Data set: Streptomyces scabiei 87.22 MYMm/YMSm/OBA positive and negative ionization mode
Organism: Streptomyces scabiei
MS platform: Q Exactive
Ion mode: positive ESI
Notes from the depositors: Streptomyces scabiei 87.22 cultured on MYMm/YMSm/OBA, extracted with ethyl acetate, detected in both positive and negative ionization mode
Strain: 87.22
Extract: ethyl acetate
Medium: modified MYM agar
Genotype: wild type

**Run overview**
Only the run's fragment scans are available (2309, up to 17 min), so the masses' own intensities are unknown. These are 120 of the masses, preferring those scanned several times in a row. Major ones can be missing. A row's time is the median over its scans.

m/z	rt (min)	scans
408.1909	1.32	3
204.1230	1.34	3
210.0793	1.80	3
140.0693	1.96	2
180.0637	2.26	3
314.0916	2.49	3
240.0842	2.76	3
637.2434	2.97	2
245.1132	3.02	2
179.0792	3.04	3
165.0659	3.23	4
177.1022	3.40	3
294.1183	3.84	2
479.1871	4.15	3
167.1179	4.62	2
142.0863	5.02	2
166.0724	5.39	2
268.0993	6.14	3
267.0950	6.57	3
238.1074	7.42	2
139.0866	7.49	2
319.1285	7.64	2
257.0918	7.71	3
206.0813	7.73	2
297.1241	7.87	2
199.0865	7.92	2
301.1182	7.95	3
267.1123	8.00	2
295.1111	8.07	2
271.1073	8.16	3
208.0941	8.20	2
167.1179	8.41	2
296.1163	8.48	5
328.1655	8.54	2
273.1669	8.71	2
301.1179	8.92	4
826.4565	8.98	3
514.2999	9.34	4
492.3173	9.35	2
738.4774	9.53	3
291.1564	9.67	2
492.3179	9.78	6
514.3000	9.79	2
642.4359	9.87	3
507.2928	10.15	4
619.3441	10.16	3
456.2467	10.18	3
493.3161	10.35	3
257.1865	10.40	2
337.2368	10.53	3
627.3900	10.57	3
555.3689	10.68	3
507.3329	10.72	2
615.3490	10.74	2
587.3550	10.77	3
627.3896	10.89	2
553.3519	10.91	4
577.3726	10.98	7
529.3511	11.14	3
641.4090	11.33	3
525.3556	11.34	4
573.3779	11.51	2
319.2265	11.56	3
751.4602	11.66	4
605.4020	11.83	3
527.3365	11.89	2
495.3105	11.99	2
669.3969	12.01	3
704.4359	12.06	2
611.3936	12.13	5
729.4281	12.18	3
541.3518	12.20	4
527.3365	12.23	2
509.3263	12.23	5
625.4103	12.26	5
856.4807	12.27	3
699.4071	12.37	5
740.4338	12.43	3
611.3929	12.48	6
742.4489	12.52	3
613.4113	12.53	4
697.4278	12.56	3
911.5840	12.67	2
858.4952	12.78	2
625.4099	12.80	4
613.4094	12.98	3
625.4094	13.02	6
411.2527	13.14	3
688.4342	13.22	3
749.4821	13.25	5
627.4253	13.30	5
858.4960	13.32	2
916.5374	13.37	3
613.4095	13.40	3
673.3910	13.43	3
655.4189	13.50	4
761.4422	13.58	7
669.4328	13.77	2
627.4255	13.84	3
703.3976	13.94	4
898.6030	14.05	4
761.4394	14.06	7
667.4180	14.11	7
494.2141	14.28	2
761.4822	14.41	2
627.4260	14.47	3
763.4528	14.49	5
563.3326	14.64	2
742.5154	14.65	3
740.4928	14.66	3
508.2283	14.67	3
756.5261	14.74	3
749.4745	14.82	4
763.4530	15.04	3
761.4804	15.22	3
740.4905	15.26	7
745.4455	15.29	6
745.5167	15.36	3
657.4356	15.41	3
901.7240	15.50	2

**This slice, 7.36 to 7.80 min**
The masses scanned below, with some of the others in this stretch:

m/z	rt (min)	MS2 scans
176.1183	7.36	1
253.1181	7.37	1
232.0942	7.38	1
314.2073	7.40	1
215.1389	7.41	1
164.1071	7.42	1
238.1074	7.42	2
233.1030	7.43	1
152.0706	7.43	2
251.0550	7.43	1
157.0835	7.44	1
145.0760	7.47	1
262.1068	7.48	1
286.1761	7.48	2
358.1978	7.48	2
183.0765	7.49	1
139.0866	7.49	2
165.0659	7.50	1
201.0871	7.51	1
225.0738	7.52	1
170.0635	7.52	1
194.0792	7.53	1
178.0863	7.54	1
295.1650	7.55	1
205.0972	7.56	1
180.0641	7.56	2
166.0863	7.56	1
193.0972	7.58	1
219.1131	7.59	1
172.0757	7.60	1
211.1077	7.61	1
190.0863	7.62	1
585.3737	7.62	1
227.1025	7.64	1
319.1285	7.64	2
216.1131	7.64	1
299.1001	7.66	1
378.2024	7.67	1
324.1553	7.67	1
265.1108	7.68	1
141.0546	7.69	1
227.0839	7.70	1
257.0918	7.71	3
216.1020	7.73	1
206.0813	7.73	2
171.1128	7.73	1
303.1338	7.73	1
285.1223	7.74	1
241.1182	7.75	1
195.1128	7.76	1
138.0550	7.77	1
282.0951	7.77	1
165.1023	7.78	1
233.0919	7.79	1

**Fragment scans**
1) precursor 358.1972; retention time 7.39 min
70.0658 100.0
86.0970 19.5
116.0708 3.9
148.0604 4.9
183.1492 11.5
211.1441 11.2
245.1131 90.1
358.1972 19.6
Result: [M+H]+ of C16H27N3O6; a weak lead is Ile-Pro-Glu, CCC(C)C(N)C(=O)N1CCCC1C(=O)NC(CCC(=O)O)C(=O)O or something close to it.
Fragment ions:
- 358.1972 = precursor
- 245.1131 = C10H17N2O5+
- 211.1441 = C11H19N2O2+
- 183.1492 = C10H19N2O+
- 148.0604 = C5H10NO4+
- 86.0970 = C5H12N+
- 70.0658 = C4H8N+
Ranked candidates for C16H27N3O6 [M+H]+:
- Ile-Pro-Glu, CCC(C)C(N)C(=O)N1CCCC1C(=O)NC(CCC(=O)O)C(=O)O: 0.13
- Leu-Pro-Glu, CC(C)CC(N)C(=O)N1CCCC1C(=O)NC(CCC(=O)O)C(=O)O: 0.10
- something else: 0.77

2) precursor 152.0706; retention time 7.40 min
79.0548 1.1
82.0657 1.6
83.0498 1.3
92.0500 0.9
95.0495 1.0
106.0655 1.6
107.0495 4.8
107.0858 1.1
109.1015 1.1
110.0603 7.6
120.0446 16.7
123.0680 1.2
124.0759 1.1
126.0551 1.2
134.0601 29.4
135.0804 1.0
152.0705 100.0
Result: Ion formula C8H10NO2+; adduct and structure open.
Fragment ions:
- 152.0705 = precursor
- 134.0601 = C8H8NO+ (H2O lost)
- 126.0551 = C6H8NO2+ (C2H2 lost)
- 120.0446 = C7H6NO+ (CH4O lost)
- 110.0603 = C6H8NO+ (C2H2O lost)
- 107.0495 = C7H7O+ (CH3NO lost)
- 106.0655 = C7H8N+ (CH2O2 lost)
- 83.0498 = C5H7O+ (C3H3NO lost)
- 82.0657 = C5H8N+ (C3H2O2 lost)

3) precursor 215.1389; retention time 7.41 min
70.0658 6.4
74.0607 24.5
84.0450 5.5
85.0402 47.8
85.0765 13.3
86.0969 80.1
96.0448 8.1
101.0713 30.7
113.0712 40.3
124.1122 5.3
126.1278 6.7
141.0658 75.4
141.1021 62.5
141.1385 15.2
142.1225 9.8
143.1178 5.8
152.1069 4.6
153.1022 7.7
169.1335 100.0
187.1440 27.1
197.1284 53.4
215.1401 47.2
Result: Ion formula C10H19N2O3+; adduct and structure open.
Fragment ions:
- 215.1401 = precursor
- 197.1284 = C10H17N2O2+ (H2O lost)
- 187.1440 = C9H19N2O2+ (CO lost)
- 169.1335 = C9H17N2O+ (CH2O2 lost)
- 153.1022 = C8H13N2O+ (C2H6O2 lost)
- 152.1069 = C9H14NO+ (CH5NO2 lost)
- 143.1178 = C7H15N2O+ (C3H4O2 lost)
- 142.1225 = C8H16NO+ (C2H3NO2 lost)
- 141.1385 = C8H17N2+ (C2H2O3 lost)
- 141.1021 = C7H13N2O+ (C3H6O2 lost)
- 141.0658 = C6H9N2O2+ (C4H10O lost)
- 126.1278 = C8H16N+ (C2H3NO3 lost)
- 124.1122 = C8H14N+ (C2H5NO3 lost)
- 113.0712 = C5H9N2O+
- 101.0713 = C4H9N2O+
- 96.0448 = C5H6NO+
- 86.0969 = C5H12N+
- 85.0765 = C4H9N2+
- 85.0402 = C3H5N2O+
- 84.0450 = C4H6NO+
- 74.0607 = C3H8NO+
- 70.0658 = C4H8N+

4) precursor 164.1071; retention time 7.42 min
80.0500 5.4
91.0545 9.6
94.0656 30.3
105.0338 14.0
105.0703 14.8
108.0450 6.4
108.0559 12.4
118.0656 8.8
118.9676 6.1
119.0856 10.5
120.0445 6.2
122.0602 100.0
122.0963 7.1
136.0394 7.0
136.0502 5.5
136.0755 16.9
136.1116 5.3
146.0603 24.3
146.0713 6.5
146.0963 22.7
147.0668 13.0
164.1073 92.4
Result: Ion formula C10H14NO+; adduct and structure open.
Fragment ions:
- 164.1073 = precursor
- 146.0963 = C10H12N+ (H2O lost)
- 136.1116 = C9H14N+ (CO lost)
- 136.0755 = C8H10NO+ (C2H4 lost)
- 122.0963 = C8H12N+ (C2H2O lost)
- 122.0602 = C7H8NO+ (C3H6 lost)
- 120.0445 = C7H6NO+ (C3H8 lost)
- 119.0856 = C9H11+ (CH3NO lost)
- 118.0656 = C8H8N+ (C2H6O lost)
- 108.0450 = C6H6NO+ (C4H8 lost)
- 105.0703 = C8H9+ (C2H5NO lost)
- 105.0338 = C7H5O+ (C3H9N lost)
- 94.0656 = C6H8N+ (C4H6O lost)
- 91.0545 = C7H7+ (C3H7NO lost)
- 80.0500 = C5H6N+ (C5H8O lost)

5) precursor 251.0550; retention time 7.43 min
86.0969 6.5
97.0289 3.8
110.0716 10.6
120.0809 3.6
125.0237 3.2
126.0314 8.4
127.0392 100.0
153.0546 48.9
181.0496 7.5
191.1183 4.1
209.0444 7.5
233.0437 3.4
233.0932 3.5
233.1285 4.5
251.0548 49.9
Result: Ion C12H11O6+, likely [M+H]+ of C12H10O6; structure open.
Fragment ions:
- 251.0548 = precursor
- 209.0444 = C10H9O5+ (C2H2O lost)
- 181.0496 = C9H9O4+ (C3H2O2 lost)
- 153.0546 = C8H9O3+ (C4H2O3 lost)
- 127.0392 = C6H7O3+
Ranked candidates for C12H10O6 [M+H]+:
- Diphlorethol, Oc1cc(O)cc(Oc2c(O)cc(O)cc2O)c1: 0.08
- Oc1cc(O)cc(OOc2cc(O)cc(O)c2)c1 (in silico): 0.04
- something else: 0.88

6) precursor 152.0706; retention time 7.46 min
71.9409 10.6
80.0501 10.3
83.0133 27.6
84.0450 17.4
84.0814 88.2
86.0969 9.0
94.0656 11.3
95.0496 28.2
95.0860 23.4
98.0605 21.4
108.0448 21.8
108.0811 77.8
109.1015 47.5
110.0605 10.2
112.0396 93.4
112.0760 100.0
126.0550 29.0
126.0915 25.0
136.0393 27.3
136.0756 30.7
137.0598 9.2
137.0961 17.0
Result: Ion formula C8H10NO2+; adduct and structure open.
Fragment ions:
- 136.0393 = C7H6NO2+ (CH4 lost)
- 126.0550 = C6H8NO2+ (C2H2 lost)
- 112.0396 = C5H6NO2+ (C3H4 lost)
- 110.0605 = C6H8NO+ (C2H2O lost)
- 108.0811 = C7H10N+ (CO2 lost)
- 108.0448 = C6H6NO+ (C2H4O lost)
- 98.0605 = C5H8NO+ (C3H2O lost)
- 95.0496 = C6H7O+ (C2H3NO lost)
- 94.0656 = C6H8N+ (C2H2O2 lost)
- 84.0450 = C4H6NO+ (C4H4O lost)
- 83.0133 = C4H3O2+ (C4H7N lost)
- 80.0501 = C5H6N+ (C3H4O2 lost)

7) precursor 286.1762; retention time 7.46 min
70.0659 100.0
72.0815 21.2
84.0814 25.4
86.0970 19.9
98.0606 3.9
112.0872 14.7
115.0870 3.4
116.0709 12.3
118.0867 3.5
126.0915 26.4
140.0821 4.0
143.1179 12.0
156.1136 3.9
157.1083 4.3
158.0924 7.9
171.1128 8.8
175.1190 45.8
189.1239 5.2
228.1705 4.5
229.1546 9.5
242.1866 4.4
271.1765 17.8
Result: Ion C13H24N3O4+, likely [M+H]+ of C13H23N3O4; structure open.
Fragment ions:
- 242.1866 = C12H24N3O2+ (CO2 lost)
- 229.1546 = C11H21N2O3+ (C2H3NO lost)
- 228.1705 = C11H22N3O2+ (C2H2O2 lost)
- 189.1239 = C8H17N2O3+ (C5H7NO lost)
- 171.1128 = C8H15N2O2+
- 158.0924 = C6H12N3O2+
- 143.1179 = C7H15N2O+
- 126.0915 = C7H12NO+
- 116.0709 = C5H10NO2+
- 112.0872 = C5H10N3+
- 86.0970 = C5H12N+
- 84.0814 = C5H10N+
- 72.0815 = C4H10N+
- 70.0659 = C4H8N+

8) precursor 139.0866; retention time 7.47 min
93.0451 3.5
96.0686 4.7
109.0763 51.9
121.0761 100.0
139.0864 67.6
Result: Ion formula C7H11N2O+; adduct and structure open.
Fragment ions:
- 139.0864 = precursor
- 121.0761 = C7H9N2+ (H2O lost)
- 109.0763 = C6H9N2+ (CH2O lost)

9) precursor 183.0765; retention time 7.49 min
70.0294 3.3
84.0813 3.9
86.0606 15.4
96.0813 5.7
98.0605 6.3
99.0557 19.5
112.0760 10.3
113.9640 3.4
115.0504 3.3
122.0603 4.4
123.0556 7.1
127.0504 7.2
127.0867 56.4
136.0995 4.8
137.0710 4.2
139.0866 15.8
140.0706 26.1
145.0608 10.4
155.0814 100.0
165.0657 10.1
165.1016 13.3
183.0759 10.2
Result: Ion formula C8H11N2O3+; adduct and structure open.
Fragment ions:
- 183.0759 = precursor
- 165.0657 = C8H9N2O2+ (H2O lost)
- 155.0814 = C7H11N2O2+ (CO lost)
- 145.0608 = C5H9N2O3+ (C3H2 lost)
- 140.0706 = C7H10NO2+ (HNCO lost)
- 139.0866 = C7H11N2O+ (CO2 lost)
- 137.0710 = C7H9N2O+ (CH2O2 lost)
- 127.0867 = C6H11N2O+ (C2O2 lost)
- 127.0504 = C5H7N2O2+ (C3H4O lost)
- 123.0556 = C6H7N2O+ (C2H4O2 lost)
- 122.0603 = C7H8NO+ (CH3NO2 lost)
- 112.0760 = C6H10NO+ (C2HNO2 lost)
- 99.0557 = C4H7N2O+ (C4H4O2 lost)
- 98.0605 = C5H8NO+ (C3H3NO2 lost)
- 96.0813 = C6H10N+ (C2HNO3 lost)
- 86.0606 = C4H8NO+ (C4H3NO2 lost)

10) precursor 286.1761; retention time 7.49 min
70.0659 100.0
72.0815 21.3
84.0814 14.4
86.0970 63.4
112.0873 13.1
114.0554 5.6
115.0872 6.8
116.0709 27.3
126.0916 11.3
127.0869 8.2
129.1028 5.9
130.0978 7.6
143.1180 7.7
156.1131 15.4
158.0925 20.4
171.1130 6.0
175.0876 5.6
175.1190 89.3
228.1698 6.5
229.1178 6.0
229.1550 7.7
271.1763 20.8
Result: Ion C13H24N3O4+, likely [M+H]+ of C13H23N3O4; structure open.
Fragment ions:
- 229.1550 = C11H21N2O3+ (C2H3NO lost)
- 229.1178 = C10H17N2O4+ (C3H7N lost)
- 175.0876 = C10H11N2O+
- 171.1130 = C8H15N2O2+
- 158.0925 = C6H12N3O2+
- 156.1131 = C7H14N3O+
- 143.1180 = C7H15N2O+
- 130.0978 = C5H12N3O+
- 129.1028 = C6H13N2O+
- 127.0869 = C6H11N2O+
- 126.0916 = C7H12NO+
- 116.0709 = C5H10NO2+
- 115.0872 = C5H11N2O+
- 114.0554 = C5H8NO2+
- 112.0873 = C5H10N3+
- 86.0970 = C5H12N+
- 84.0814 = C5H10N+
- 72.0815 = C4H10N+
- 70.0659 = C4H8N+

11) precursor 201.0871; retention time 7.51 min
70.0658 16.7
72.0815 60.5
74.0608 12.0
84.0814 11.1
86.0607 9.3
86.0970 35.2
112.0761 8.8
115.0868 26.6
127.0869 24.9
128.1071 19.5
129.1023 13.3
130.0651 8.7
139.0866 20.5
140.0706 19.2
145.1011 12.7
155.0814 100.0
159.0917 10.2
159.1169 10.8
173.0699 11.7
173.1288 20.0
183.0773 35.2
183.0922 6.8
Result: Ion formula C8H13N2O4+; adduct and structure open.
Fragment ions:
- 183.0773 = C8H11N2O3+ (H2O lost)
- 155.0814 = C7H11N2O2+ (CH2O2 lost)
- 140.0706 = C7H10NO2+ (CH3NO2 lost)
- 139.0866 = C7H11N2O+ (CH2O3 lost)
- 129.1023 = C6H13N2O+ (C2O3 lost)
- 127.0869 = C6H11N2O+ (C2H2O3 lost)
- 115.0868 = C5H11N2O+ (C3H2O3 lost)
- 112.0761 = C6H10NO+ (C2H3NO3 lost)
- 86.0970 = C5H12N+
- 86.0607 = C4H8NO+
- 84.0814 = C5H10N+
- 74.0608 = C3H8NO+
- 72.0815 = C4H10N+
- 70.0658 = C4H8N+

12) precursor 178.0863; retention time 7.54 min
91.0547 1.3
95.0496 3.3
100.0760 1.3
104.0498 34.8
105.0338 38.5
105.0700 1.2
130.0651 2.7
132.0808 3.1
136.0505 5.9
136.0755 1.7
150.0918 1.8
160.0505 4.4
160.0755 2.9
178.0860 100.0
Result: Ion formula C10H12NO2+; adduct and structure open. Class: Benzene and substituted derivatives.
Fragment ions:
- 178.0860 = precursor
- 160.0755 = C10H10NO+ (H2O lost)
- 150.0918 = C9H12NO+ (CO lost)
- 136.0755 = C8H10NO+ (C2H2O lost)
- 132.0808 = C9H10N+ (CH2O2 lost)
- 130.0651 = C9H8N+ (CH4O2 lost)
- 105.0338 = C7H5O+ (C3H7NO lost)
- 104.0498 = C7H6N+ (C3H6O2 lost)
- 95.0496 = C6H7O+ (C4H5NO lost)

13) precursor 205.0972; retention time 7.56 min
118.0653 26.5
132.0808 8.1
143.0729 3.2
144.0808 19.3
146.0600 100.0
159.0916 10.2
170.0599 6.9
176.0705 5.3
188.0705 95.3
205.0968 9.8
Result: [M+H]+ of Tryptophan (C11H12N2O2); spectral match. NC(Cc1c[nH]c2ccccc12)C(=O)O The spectrum does not separate it from O=C(O)CNCc1c[nH]c2ccccc12. Class: Organoheterocyclic compounds > Indoles and derivatives.
Fragment ions:
- 205.0968 = precursor
- 188.0705 = C11H10NO2+ (NH3 lost)
- 170.0599 = C11H8NO+ (H2O + NH3 lost)
- 159.0916 = C10H11N2+ (CH2O2 lost)
- 146.0600 = C9H8NO+ (C2H5NO lost)
- 144.0808 = C10H10N+ (CH3NO2 lost)
- 132.0808 = C9H10N+ (C2H3NO2 lost)
- 118.0653 = C8H8N+ (C3H5NO2 lost)

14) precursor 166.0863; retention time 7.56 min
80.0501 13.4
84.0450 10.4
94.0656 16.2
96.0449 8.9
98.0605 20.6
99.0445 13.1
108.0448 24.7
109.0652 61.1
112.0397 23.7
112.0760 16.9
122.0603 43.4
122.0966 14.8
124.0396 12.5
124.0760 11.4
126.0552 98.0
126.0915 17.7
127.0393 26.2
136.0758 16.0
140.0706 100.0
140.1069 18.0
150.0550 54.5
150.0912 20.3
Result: Ion formula C9H12NO2+; adduct and structure open.
Fragment ions:
- 150.0550 = C8H8NO2+ (CH4 lost)
- 140.0706 = C7H10NO2+ (C2H2 lost)
- 136.0758 = C8H10NO+ (CH2O lost)
- 126.0552 = C6H8NO2+ (C3H4 lost)
- 124.0760 = C7H10NO+ (C2H2O lost)
- 124.0396 = C6H6NO2+ (C3H6 lost)
- 122.0966 = C8H12N+ (CO2 lost)
- 122.0603 = C7H8NO+ (C2H4O lost)
- 112.0760 = C6H10NO+ (C3H2O lost)
- 112.0397 = C5H6NO2+ (C4H6 lost)
- 109.0652 = C7H9O+ (C2H3NO lost)
- 108.0448 = C6H6NO+ (C3H6O lost)
- 99.0445 = C5H7O2+ (C4H5N lost)
- 98.0605 = C5H8NO+ (C4H4O lost)
- 96.0449 = C5H6NO+ (C4H6O lost)
- 94.0656 = C6H8N+ (C3H4O2 lost)
- 84.0450 = C4H6NO+ (C5H6O lost)
- 80.0501 = C5H6N+ (C4H6O2 lost)

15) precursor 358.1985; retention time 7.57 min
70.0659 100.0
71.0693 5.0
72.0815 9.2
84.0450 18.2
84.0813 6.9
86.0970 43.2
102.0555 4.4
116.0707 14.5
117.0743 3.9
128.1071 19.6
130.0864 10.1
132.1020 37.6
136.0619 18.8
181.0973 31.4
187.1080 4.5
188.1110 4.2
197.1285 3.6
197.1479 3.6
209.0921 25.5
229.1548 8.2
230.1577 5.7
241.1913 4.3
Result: Ion C16H28N3O6+, likely [M+H]+ of C16H27N3O6; structure open.
Fragment ions:
- 241.1913 = C13H25N2O2+
- 229.1548 = C11H21N2O3+
- 209.0921 = C10H13N2O3+
- 187.1080 = C8H15N2O3+
- 181.0973 = C9H13N2O2+
- 132.1020 = C6H14NO2+
- 130.0864 = C6H12NO2+
- 128.1071 = C7H14NO+
- 116.0707 = C5H10NO2+
- 102.0555 = C4H8NO2+
- 86.0970 = C5H12N+
- 84.0813 = C5H10N+
- 84.0450 = C4H6NO+
- 72.0815 = C4H10N+
- 70.0659 = C4H8N+
Ranked candidates for C16H27N3O6 [M+H]+:
- Glu-Pro-Ile, CCC(C)C(NC(=O)C1CCCN1C(=O)C(N)CCC(=O)O)C(=O)O: 0.15
- Glu-Pro-Leu, CC(C)CC(NC(=O)C1CCCN1C(=O)C(N)CCC(=O)O)C(=O)O: 0.08
- Glu-Ile-Pro, CCC(C)C(NC(=O)C(N)CCC(=O)O)C(=O)N1CCCC1C(=O)O: 0.06
- something else: 0.71

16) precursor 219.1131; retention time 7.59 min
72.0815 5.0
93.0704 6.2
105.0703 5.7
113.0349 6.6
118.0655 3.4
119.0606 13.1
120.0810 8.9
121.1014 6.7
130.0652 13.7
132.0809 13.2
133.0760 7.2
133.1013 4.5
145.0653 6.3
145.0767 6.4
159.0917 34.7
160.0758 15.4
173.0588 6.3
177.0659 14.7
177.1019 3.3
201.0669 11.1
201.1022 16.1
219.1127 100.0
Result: Ion formula C12H15N2O2+; adduct and structure open.
Fragment ions:
- 219.1127 = precursor
- 201.1022 = C12H13N2O+ (H2O lost)
- 177.1019 = C10H13N2O+ (C2H2O lost)
- 177.0659 = C9H9N2O2+ (C3H6 lost)
- 160.0758 = C10H10NO+ (C2H5NO lost)
- 159.0917 = C10H11N2+ (C2H4O2 lost)
- 145.0767 = C9H9N2+ (C3H6O2 lost)
- 145.0653 = C10H9O+ (C2H6N2O lost)
- 133.1013 = C10H13+ (C2H2N2O2 lost)
- 133.0760 = C8H9N2+ (C4H6O2 lost)
- 132.0809 = C9H10N+ (C3H5NO2 lost)
- 130.0652 = C9H8N+ (C3H7NO2 lost)
- 121.1014 = C9H13+ (C3H2N2O2 lost)
- 120.0810 = C8H10N+ (C4H5NO2 lost)
- 119.0606 = C7H7N2+
- 118.0655 = C8H8N+
- 113.0349 = C4H5N2O2+
- 105.0703 = C8H9+
- 93.0704 = C7H9+
- 72.0815 = C4H10N+

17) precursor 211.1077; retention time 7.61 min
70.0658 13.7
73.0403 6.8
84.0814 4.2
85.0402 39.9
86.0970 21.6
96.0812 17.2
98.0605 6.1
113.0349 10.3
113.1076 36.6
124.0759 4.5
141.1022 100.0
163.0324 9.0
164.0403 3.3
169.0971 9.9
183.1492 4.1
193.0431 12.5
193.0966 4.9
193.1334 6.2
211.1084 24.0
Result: Ion formula C10H15N2O3+; adduct and structure open. Class: Carboxylic acids and derivatives.
Fragment ions:
- 211.1084 = precursor
- 193.0966 = C10H13N2O2+ (H2O lost)
- 169.0971 = C8H13N2O2+ (C2H2O lost)
- 141.1022 = C7H13N2O+ (C3H2O2 lost)
- 124.0759 = C7H10NO+ (C3H5NO2 lost)
- 113.1076 = C6H13N2+ (C4H2O3 lost)
- 113.0349 = C4H5N2O2+ (C6H10O lost)
- 98.0605 = C5H8NO+
- 96.0812 = C6H10N+
- 86.0970 = C5H12N+
- 85.0402 = C3H5N2O+
- 84.0814 = C5H10N+
- 73.0403 = C2H5N2O+
- 70.0658 = C4H8N+

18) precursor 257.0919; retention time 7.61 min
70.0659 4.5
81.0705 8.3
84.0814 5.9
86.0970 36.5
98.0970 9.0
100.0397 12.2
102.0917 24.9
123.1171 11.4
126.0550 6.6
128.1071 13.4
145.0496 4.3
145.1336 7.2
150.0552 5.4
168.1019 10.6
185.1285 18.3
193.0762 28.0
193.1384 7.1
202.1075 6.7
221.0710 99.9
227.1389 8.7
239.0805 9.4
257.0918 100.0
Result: Best ion formula, uncertain: C14H13N2O3+.
Fragment ions:
- 257.0918 = precursor
- 221.0710 = C14H9N2O+ (2 H2O lost)
- 193.0762 = C13H9N2+ (CH2O2 + H2O lost)
- 150.0552 = C8H8NO2+
- 126.0550 = C6H8NO2+
- 100.0397 = C4H6NO2+
- 81.0705 = C6H9+
- 70.0659 = C4H8N+

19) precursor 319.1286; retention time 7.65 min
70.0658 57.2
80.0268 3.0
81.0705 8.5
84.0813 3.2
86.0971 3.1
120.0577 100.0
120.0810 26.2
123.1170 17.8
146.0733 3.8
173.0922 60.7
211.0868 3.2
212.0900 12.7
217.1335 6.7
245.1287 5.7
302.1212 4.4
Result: Best ion formula, uncertain: C16H19N2O5+. This ion alone may not settle the call.
Fragment ions:
- 245.1287 = C14H17N2O2+ (C2H2O3 lost)
- 217.1335 = C13H17N2O+
- 173.0922 = C7H13N2O3+
- 123.1170 = C9H15+
- 120.0810 = C8H10N+
- 120.0577 = C8H8O+•
- 81.0705 = C6H9+
- 70.0658 = C4H8N+

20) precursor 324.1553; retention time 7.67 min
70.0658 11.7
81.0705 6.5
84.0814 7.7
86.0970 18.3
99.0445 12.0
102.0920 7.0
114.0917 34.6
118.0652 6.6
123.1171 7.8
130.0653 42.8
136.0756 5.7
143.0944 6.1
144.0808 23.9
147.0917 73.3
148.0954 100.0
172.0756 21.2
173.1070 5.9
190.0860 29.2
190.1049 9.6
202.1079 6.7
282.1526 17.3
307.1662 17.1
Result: By mass alone: 172.0756 C11H10NO+, 147.0917 C9H11N2+, 144.0808 C10H10N+, 136.0756 C8H10NO+, 130.0653 C9H8N+, 123.1171 C9H15+, 118.0652 C8H8N+, 114.0917 C6H12NO+, 102.0920 C5H12NO+, 99.0445 C5H7O2+, 81.0705 C6H9+.

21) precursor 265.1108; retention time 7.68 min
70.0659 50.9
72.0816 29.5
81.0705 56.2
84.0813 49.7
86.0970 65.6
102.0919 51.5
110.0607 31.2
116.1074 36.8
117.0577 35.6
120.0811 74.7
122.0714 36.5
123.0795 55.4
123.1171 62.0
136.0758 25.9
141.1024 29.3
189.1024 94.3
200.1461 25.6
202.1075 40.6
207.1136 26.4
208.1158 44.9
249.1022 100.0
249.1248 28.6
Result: Best ion formula, uncertain: C12H17N4OS+. A better scan would help confirm this.
Fragment ions:
- 189.1024 = C11H13N2O+ (CH4N2S lost)
- 141.1024 = C7H13N2O+
- 136.0758 = C8H10NO+
- 123.1171 = C9H15+
- 123.0795 = C6H9N3+•
- 122.0714 = C6H8N3+
- 120.0811 = C8H10N+
- 117.0577 = C8H7N+•
- 116.1074 = C6H14NO+
- 110.0607 = C6H8NO+
- 102.0919 = C5H12NO+
- 86.0970 = C5H12N+
- 84.0813 = C5H10N+
- 81.0705 = C6H9+
- 72.0816 = C4H10N+
- 70.0659 = C4H8N+

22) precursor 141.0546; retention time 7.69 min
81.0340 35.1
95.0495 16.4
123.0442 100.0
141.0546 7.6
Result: Ion C7H9O3+, likely [M+H]+ of C7H8O3; structure open.
Fragment ions:
- 141.0546 = precursor
- 123.0442 = C7H7O2+ (H2O lost)
- 95.0495 = C6H7O+ (CH2O2 lost)
- 81.0340 = C5H5O+ (C2H4O2 lost)

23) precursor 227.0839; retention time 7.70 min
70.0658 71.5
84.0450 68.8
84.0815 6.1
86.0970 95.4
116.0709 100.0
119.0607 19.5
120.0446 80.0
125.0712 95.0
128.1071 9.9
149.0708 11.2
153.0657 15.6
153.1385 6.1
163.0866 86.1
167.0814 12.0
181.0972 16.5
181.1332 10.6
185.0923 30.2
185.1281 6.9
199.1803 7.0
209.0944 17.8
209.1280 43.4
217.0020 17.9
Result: By mass alone: 167.0814 C8H11N2O2+, 153.0657 C7H9N2O2+, 149.0708 C8H9N2O+, 128.1071 C7H14NO+, 125.0712 C6H9N2O+, 119.0607 C7H7N2+, 116.0709 C5H10NO2+, 86.0970 C5H12N+.

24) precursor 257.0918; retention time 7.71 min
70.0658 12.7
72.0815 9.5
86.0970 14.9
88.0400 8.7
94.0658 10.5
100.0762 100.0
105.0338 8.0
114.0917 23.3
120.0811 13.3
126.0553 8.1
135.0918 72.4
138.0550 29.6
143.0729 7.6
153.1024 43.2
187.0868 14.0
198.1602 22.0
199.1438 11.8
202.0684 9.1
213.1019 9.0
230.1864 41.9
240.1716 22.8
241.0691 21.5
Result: Tentative formulas, best first: C14H13N2O3+ 0.91. If right, neutral C14H12N2O3, [M+H]+. Under C14H13N2O3+: fragments: 213.1019 C13H13N2O+, 187.0868 C11H11N2O+, 138.0550 C7H8NO2+, 126.0553 C6H8NO2+, 120.0811 C8H10N+, 105.0338 C7H5O+, 94.0658 C6H8N+, 88.0400 C3H6NO2+, 70.0658 C4H8N+.

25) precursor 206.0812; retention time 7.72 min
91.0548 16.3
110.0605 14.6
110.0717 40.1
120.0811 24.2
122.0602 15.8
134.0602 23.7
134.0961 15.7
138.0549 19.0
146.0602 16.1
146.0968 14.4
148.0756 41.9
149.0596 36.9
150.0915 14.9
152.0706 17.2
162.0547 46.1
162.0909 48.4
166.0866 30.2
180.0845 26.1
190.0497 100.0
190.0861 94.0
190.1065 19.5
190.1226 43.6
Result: Ion formula C11H12NO3+; adduct and structure open.
Fragment ions:
- 190.0497 = C10H8NO3+ (CH4 lost)
- 162.0909 = C10H12NO+ (CO2 lost)
- 162.0547 = C9H8NO2+ (C2H4O lost)
- 152.0706 = C8H10NO2+ (C3H2O lost)
- 150.0915 = C9H12NO+ (C2O2 lost)
- 149.0596 = C9H9O2+ (C2H3NO lost)
- 148.0756 = C9H10NO+ (C2H2O2 lost)
- 146.0602 = C9H8NO+ (C2H4O2 lost)
- 138.0549 = C7H8NO2+ (C4H4O lost)
- 134.0961 = C9H12N+ (C2O3 lost)
- 134.0602 = C8H8NO+ (C3H4O2 lost)
- 122.0602 = C7H8NO+ (C4H4O2 lost)
- 120.0811 = C8H10N+ (C3H2O3 lost)
- 110.0605 = C6H8NO+ (C5H4O2 lost)
- 91.0548 = C7H7+

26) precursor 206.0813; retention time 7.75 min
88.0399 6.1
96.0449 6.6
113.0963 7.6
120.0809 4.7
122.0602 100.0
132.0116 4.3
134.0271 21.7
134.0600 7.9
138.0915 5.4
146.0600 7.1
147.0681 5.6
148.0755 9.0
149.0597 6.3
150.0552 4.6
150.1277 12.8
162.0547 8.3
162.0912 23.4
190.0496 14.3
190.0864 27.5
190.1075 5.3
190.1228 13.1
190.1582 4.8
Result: Ion formula C11H12NO3+; adduct and structure open.
Fragment ions:
- 190.0496 = C10H8NO3+ (CH4 lost)
- 162.0912 = C10H12NO+ (CO2 lost)
- 162.0547 = C9H8NO2+ (C2H4O lost)
- 150.0552 = C8H8NO2+ (C3H4O lost)
- 149.0597 = C9H9O2+ (C2H3NO lost)
- 148.0755 = C9H10NO+ (C2H2O2 lost)
- 146.0600 = C9H8NO+ (C2H4O2 lost)
- 134.0600 = C8H8NO+ (C3H4O2 lost)
- 122.0602 = C7H8NO+ (C4H4O2 lost)
- 120.0809 = C8H10N+ (C3H2O3 lost)
- 96.0449 = C5H6NO+
- 88.0399 = C3H6NO2+

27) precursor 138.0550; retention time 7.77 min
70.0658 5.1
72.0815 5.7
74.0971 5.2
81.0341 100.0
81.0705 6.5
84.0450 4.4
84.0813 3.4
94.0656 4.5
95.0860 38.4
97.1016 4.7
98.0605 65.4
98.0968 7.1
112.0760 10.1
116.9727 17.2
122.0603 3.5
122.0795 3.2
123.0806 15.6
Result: Ion formula C7H8NO2+; adduct and structure open.
Fragment ions:
- 94.0656 = C6H8N+ (CO2 lost)
- 84.0450 = C4H6NO+ (C3H2O lost)
- 81.0341 = C5H5O+ (C2H3NO lost)

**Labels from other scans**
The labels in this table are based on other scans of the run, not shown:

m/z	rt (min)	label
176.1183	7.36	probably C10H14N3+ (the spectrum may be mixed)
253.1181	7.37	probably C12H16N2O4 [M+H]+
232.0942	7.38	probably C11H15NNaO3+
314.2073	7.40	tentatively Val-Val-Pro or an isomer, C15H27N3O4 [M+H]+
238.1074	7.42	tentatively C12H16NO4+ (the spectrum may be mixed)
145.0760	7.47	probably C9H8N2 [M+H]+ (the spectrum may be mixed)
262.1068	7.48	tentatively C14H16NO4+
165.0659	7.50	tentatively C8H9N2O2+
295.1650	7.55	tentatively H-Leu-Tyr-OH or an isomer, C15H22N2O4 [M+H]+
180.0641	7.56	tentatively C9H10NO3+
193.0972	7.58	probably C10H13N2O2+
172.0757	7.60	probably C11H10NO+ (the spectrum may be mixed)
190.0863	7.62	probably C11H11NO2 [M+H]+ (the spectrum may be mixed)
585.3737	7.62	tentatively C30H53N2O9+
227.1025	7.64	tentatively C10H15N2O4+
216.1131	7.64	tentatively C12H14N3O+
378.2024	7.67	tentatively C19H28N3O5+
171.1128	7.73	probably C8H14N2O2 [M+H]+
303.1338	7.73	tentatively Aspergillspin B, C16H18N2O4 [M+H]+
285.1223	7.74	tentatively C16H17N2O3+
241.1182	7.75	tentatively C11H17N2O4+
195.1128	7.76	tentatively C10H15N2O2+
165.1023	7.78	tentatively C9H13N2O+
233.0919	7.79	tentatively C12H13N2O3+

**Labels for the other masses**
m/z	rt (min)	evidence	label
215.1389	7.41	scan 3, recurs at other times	C10H19N2O3+ (perhaps background, or a peak's tail)
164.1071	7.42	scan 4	C10H14NO+
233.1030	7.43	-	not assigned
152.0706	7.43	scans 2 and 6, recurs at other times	C8H10NO2+ (perhaps background, or a peak's tail)
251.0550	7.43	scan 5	probably C12H10O6 [M+H]+
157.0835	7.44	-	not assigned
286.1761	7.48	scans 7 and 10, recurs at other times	probably C13H23N3O4 [M+H]+ (perhaps background, or a peak's tail)
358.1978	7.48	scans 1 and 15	tentatively Ile-Pro-Glu or an isomer, C16H27N3O6 [M+H]+
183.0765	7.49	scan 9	C8H11N2O3+
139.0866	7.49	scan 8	C7H11N2O+
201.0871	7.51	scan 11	C8H13N2O4+
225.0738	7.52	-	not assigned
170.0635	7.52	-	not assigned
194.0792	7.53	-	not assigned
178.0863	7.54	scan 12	C10H12NO2+
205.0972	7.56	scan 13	putatively Tryptophan or an isomer, C11H12N2O2 [M+H]+
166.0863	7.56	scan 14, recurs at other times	C9H12NO2+ (perhaps background, or a peak's tail)
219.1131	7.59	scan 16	C12H15N2O2+
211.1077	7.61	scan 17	C10H15N2O3+
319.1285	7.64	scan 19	tentatively C16H19N2O5+
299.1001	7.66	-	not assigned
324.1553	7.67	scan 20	not assigned
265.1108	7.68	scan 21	tentatively C12H17N4OS+
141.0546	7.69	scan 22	probably C7H8O3 [M+H]+
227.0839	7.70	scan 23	not assigned
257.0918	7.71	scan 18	tentatively C14H13N2O3+
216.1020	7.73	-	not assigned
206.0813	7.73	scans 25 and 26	C11H12NO3+
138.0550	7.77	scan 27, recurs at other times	C7H8NO2+ (perhaps background, or a peak's tail)
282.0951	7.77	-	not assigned